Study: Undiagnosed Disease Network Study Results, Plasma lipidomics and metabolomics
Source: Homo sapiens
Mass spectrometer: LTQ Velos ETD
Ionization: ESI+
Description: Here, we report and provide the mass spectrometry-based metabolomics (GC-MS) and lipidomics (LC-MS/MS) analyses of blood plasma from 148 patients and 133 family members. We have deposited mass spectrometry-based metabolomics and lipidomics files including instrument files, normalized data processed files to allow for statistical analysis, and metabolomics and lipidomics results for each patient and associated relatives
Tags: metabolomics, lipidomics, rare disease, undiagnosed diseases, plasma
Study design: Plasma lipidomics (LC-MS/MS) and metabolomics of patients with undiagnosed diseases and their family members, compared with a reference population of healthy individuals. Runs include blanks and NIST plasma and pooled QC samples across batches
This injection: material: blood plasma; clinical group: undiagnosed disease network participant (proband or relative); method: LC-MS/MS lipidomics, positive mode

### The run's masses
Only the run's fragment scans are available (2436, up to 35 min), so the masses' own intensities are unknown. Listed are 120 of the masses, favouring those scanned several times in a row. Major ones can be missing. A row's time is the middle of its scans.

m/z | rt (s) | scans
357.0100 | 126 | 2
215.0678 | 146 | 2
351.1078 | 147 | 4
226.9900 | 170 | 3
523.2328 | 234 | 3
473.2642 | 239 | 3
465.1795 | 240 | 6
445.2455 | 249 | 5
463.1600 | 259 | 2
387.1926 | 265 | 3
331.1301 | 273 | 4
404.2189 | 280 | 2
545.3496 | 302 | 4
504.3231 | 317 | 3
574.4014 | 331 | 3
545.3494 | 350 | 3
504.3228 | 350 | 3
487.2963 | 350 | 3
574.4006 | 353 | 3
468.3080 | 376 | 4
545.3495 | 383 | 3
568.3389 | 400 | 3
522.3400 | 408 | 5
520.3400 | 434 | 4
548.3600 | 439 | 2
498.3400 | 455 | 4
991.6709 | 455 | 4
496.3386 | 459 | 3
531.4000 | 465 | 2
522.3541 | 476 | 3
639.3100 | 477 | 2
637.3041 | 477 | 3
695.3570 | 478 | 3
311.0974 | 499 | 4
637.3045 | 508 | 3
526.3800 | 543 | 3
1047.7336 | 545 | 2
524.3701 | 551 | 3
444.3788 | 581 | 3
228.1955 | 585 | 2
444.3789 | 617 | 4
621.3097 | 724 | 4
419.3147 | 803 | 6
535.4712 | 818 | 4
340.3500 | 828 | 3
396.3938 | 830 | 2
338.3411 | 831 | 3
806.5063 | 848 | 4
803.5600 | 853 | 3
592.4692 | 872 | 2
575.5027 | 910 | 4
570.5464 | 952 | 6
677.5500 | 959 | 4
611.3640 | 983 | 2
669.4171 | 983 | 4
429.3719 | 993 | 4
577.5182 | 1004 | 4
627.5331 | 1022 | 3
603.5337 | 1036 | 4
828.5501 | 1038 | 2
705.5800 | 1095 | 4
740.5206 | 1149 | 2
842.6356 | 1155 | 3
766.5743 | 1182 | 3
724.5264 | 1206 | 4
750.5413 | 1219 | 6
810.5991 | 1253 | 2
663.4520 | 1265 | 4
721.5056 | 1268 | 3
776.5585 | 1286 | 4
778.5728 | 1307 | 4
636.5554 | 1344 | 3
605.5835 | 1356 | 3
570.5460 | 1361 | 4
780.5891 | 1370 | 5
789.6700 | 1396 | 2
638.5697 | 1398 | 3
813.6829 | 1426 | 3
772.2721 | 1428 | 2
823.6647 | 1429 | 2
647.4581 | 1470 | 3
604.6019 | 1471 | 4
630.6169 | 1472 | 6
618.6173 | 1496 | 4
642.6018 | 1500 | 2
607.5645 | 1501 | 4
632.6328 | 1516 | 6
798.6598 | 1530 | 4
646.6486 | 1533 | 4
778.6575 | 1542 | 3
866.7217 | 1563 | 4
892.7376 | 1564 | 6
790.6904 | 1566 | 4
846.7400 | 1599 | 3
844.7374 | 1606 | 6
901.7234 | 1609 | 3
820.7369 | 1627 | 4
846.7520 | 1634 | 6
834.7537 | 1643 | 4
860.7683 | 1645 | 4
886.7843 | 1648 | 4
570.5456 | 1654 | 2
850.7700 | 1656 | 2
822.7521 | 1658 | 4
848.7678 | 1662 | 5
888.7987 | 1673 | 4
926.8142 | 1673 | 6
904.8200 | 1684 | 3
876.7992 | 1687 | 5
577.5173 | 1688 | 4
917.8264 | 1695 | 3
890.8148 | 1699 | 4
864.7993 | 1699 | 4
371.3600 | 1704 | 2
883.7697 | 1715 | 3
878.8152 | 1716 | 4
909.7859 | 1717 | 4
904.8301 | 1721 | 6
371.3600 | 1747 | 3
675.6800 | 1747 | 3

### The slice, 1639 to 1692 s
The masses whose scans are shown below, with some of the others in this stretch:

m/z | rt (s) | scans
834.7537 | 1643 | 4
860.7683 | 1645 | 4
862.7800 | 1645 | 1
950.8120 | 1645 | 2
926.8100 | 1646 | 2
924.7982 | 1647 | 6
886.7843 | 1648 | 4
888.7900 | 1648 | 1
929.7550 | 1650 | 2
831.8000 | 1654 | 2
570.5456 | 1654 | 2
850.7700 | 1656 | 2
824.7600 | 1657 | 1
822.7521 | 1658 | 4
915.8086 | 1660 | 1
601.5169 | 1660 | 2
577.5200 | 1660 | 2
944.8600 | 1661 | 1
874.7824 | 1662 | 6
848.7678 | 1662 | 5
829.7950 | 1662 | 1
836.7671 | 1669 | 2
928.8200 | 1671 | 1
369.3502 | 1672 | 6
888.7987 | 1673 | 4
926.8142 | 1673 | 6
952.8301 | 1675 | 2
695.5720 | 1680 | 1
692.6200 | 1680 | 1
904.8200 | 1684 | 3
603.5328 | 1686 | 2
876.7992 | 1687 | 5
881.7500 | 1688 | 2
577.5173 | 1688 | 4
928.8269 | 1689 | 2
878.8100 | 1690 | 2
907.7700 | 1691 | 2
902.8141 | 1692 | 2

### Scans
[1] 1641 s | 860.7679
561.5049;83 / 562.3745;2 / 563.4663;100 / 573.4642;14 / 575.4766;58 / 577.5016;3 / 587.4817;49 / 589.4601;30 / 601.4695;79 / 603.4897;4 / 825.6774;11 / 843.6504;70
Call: Best ion formula, uncertain: C54H102NO6+.

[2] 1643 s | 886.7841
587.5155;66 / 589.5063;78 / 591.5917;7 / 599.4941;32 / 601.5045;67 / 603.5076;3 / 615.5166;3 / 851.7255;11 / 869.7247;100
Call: Composition C56H104NO6+; not identified further. A better scan would help confirm this.

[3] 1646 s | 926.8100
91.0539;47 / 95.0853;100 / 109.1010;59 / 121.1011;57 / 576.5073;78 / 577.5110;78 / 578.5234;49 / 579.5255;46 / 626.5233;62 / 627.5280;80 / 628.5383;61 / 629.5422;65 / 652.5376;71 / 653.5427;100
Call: Best ion formula, uncertain: C59H106NO6+.

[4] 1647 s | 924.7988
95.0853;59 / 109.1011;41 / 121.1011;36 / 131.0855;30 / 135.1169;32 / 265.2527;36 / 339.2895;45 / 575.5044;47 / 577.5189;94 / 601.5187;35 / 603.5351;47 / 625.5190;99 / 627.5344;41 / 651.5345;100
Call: Level 3: TG 56:6 | C59H102O6 | [M+NH4]+.
Fragment ions: 95.0853 C7H11+; 109.1011 C8H13+; 121.1011 C9H13+; 131.0855 C10H11+; 135.1169 C10H15+; 265.2527 C18H33O+; 339.2895 C21H39O3+; 575.5044 C37H67O4+; 577.5189 C37H69O4+; 601.5187 C39H69O4+; 603.5351 C39H71O4+; 625.5190 C41H69O4+; 627.5344 C41H71O4+; 651.5345 C43H71O4+

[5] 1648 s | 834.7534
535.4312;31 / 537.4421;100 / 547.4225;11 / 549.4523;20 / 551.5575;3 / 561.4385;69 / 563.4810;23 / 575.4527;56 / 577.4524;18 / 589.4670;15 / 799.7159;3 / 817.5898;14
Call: Best ion formula, uncertain: C52H100NO6+. A better scan would help confirm this. Some main peaks are unassigned, so the spectrum may be mixed.

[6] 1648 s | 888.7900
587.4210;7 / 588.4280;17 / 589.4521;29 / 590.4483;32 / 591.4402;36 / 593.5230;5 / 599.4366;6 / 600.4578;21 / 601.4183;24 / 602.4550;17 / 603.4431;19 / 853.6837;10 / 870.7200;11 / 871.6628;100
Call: Best ion formula, uncertain: C56H104NO6+. What was isolated is the M+2 isotope of that ion.

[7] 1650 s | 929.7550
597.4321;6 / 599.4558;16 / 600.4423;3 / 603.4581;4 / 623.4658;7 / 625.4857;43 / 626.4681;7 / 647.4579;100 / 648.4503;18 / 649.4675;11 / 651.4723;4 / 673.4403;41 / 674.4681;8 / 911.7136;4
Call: Appears at about the same time as scan 4, and the two masses fit one molecule, C59H102O6, as [M+NH4]+ there and [M+Na]+ here. The ion is then C59H102NaO6+.

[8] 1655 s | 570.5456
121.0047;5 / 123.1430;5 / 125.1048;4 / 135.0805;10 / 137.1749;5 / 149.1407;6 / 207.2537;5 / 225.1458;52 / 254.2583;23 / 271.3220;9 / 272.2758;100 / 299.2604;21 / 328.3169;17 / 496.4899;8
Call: Best ion formula, uncertain: C35H72NO4+. Some main peaks are unassigned, so the spectrum may be mixed.

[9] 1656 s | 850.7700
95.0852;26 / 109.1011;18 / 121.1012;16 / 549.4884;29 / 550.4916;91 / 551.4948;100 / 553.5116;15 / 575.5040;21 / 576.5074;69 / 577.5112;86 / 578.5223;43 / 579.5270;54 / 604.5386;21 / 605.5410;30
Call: By mass alone: 121.1012 C9H13+, 109.1011 C8H13+, 95.0852 C7H11+.

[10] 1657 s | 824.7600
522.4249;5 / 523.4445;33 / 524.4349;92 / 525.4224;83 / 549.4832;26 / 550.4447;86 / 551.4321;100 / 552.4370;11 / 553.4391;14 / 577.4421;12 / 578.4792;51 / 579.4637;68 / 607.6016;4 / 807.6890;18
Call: Best ion formula, uncertain: C51H100NO6+. What was isolated is the M+2 isotope of that ion.

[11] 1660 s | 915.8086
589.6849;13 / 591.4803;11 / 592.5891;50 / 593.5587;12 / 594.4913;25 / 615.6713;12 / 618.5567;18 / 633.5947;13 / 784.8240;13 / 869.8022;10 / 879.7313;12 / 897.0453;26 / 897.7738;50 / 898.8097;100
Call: Best ion formula, uncertain: C57H107N2O6+. Another ion of the same compound would help confirm this.
Fragment ions: 593.5587 C37H73N2O3+; 618.5567 C40H74O4+•; 633.5947 C40H77N2O3+; 784.8240 C54H106NO+ loss of C3HNO5; 897.7738 C57H103NO6+•; 898.8097 C57H106N2O5+•

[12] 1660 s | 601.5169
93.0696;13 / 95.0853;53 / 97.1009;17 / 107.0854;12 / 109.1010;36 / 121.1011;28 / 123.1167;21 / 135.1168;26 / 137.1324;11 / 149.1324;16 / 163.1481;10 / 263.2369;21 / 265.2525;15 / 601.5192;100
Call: C39H69O4+; most likely C39H70O5 as [M+H-H2O]+. No structure assigned.
Fragment ions: 93.0696 C7H9+; 95.0853 C7H11+; 97.1009 C7H13+; 107.0854 C8H11+; 109.1010 C8H13+; 121.1011 C9H13+; 123.1167 C9H15+; 135.1168 C10H15+; 137.1324 C10H17+; 149.1324 C11H17+; 163.1481 C12H19+; 263.2369 C18H31O+; 265.2525 C18H33O+; 601.5192 precursor

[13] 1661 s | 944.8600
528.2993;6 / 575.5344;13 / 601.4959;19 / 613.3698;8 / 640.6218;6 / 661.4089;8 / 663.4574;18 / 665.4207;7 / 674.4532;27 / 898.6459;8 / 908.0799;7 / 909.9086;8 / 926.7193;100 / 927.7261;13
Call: Best ion formula, uncertain: C60H114NO6+. Some main peaks are unassigned, so the spectrum may be mixed.

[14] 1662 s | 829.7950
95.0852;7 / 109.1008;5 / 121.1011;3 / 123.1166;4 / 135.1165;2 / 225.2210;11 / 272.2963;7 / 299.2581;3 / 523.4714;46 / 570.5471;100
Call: By mass alone: 109.1008 C8H13+, 95.0852 C7H11+.

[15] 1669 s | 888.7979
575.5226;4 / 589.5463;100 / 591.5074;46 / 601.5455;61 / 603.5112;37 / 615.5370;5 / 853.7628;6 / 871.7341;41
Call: Composition C56H106NO6+; not identified further. A better scan would help confirm this.

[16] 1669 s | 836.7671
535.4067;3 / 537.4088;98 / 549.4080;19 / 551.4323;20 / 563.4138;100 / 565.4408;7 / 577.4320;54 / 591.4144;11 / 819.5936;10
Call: Composition C52H102NO6+; not identified further. A better scan would help confirm this. Some main peaks are unassigned, so the spectrum may be mixed.

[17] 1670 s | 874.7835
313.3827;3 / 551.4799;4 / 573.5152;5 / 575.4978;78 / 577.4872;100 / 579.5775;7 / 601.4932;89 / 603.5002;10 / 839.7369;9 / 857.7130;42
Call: Composition C55H104NO6+; not identified further. A better scan would help confirm this.

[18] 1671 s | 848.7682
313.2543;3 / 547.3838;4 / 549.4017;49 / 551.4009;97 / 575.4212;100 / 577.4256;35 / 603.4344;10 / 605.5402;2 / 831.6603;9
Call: Best ion formula, uncertain: C53H102NO6+. Some main peaks are unassigned, so the spectrum may be mixed.

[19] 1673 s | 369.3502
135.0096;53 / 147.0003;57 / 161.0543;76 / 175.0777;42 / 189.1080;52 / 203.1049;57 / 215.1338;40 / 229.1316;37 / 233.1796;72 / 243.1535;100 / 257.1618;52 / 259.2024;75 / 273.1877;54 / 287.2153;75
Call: Composition C27H45+; not identified further. A better scan would help confirm this. Some main peaks are unassigned, so the spectrum may be mixed.

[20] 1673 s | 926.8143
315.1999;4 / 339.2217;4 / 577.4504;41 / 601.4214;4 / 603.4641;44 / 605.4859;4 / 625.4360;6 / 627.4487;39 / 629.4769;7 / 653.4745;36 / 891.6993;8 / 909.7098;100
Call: Best ion formula, uncertain: C59H108NO6+. Some main peaks are unassigned, so the spectrum may be mixed.

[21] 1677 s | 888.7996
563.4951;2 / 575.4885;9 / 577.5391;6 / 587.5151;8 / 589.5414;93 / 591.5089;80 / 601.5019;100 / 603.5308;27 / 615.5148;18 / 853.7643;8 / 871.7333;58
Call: Best ion formula, uncertain: C56H106NO6+.

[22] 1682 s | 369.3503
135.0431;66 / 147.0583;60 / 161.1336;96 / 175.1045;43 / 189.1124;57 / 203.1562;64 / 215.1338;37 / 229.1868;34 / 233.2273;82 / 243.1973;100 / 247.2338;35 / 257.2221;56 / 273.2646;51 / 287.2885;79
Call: Best ion formula, uncertain: C27H45+. A better scan would help confirm this. Some main peaks are unassigned, so the spectrum may be mixed.

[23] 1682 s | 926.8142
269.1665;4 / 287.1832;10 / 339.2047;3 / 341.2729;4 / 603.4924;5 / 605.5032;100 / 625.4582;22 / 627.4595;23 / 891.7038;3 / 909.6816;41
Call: Best ion formula, uncertain: C59H108NO6+.
Fragment ions: 605.5032 C37H67NO5+•

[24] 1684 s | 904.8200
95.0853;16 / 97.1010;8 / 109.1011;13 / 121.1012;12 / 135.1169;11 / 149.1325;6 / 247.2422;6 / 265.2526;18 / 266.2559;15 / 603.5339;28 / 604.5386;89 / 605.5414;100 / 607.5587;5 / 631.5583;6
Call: Best ion formula, uncertain: C57H108NO6+. What was isolated is the M+2 isotope of that ion.

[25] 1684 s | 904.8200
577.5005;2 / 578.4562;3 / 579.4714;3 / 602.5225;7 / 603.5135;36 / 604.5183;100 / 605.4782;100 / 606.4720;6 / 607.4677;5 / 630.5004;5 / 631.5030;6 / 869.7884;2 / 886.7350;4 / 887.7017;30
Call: Composition C57H108NO6+; not identified further. What was isolated is the M+2 isotope of that ion.

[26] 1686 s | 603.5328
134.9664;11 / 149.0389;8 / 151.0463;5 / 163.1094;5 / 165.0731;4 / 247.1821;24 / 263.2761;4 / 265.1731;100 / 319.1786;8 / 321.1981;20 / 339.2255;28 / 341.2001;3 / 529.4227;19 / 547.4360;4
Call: Best ion formula, uncertain: C39H71O4+. A better scan would help confirm this. Some main peaks are unassigned, so the spectrum may be mixed.

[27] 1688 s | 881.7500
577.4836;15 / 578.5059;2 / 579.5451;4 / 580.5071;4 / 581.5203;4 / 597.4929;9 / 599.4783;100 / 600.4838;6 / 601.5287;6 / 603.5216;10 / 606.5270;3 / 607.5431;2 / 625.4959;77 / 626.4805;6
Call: Best ion formula, uncertain: C55H102NaO6+. A better scan would help confirm this. Some main peaks are unassigned, so the spectrum may be mixed.

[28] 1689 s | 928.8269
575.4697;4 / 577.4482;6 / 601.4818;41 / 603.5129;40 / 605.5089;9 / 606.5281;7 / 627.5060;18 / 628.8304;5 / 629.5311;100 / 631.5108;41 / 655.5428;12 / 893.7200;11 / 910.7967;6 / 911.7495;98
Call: Composition C59H110NO6+; not identified further. A better scan would help confirm this. Some main peaks are unassigned, so the spectrum may be mixed.

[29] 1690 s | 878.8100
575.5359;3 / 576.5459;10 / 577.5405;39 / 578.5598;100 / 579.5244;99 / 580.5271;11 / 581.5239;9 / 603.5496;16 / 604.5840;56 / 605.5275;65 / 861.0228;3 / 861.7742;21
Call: Best ion formula, uncertain: C55H106NO6+. What was isolated is the M+2 isotope of that ion.

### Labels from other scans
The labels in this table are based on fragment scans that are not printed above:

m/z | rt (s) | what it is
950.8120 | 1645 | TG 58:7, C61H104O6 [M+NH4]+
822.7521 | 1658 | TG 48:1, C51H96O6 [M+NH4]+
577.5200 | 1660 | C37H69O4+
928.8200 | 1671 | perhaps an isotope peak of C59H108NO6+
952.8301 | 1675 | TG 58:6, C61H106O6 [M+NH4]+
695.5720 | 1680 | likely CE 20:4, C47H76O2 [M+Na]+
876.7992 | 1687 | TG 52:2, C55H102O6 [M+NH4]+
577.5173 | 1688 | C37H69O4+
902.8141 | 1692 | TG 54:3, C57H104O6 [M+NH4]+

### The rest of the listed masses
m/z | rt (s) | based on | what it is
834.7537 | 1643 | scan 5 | tentatively C52H100NO6+ (the spectrum may be mixed)
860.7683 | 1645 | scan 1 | tentatively C54H102NO6+
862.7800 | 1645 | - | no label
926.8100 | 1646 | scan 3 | perhaps an isotope peak of C59H106NO6+
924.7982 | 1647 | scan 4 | TG 56:6, C59H102O6 [M+NH4]+
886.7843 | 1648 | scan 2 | probably C56H104NO6+
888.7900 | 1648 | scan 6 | perhaps an isotope peak of C56H104NO6+
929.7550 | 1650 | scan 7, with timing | probably [M+Na]+ of the molecule that gives 924.7982 (TG 56:6)
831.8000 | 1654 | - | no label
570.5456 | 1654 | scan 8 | tentatively C35H72NO4+ (the spectrum may be mixed)
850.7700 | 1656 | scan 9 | no label
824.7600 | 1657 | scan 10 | perhaps an isotope peak of C51H100NO6+
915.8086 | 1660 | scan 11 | tentatively C57H107N2O6+
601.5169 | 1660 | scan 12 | probably C39H70O5 [M+H-H2O]+
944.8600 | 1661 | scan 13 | tentatively C60H114NO6+ (the spectrum may be mixed)
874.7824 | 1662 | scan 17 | probably C55H104NO6+
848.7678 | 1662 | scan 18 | tentatively C53H102NO6+ (the spectrum may be mixed)
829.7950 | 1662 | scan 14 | no label
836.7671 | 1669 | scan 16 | probably C52H102NO6+ (the spectrum may be mixed)
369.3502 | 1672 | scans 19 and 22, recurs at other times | probably C27H45+ (the spectrum may be mixed) (perhaps background, or a peak's tail)
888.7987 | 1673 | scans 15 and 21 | probably C56H106NO6+
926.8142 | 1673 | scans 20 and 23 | tentatively C59H108NO6+ (the spectrum may be mixed)
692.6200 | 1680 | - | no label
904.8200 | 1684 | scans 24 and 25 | perhaps an isotope peak of C57H108NO6+
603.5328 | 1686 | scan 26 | tentatively C39H71O4+ (the spectrum may be mixed)
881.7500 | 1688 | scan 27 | tentatively C55H102NaO6+ (the spectrum may be mixed)
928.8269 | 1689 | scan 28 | probably C59H110NO6+ (the spectrum may be mixed)
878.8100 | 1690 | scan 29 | perhaps an isotope peak of C55H106NO6+
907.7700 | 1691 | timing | probably [M+Na]+ of the molecule that gives 902.8141 (TG 54:3)

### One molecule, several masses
- At 1647 s, 2 masses probably come from one molecule, TG 56:6 (C59H102O6): 924.7982 [M+NH4]+ and 929.7550 [M+Na]+.
- At 1692 s, 2 masses probably come from one molecule, TG 54:3 (C57H104O6): 902.8141 [M+NH4]+ and 907.7700 [M+Na]+.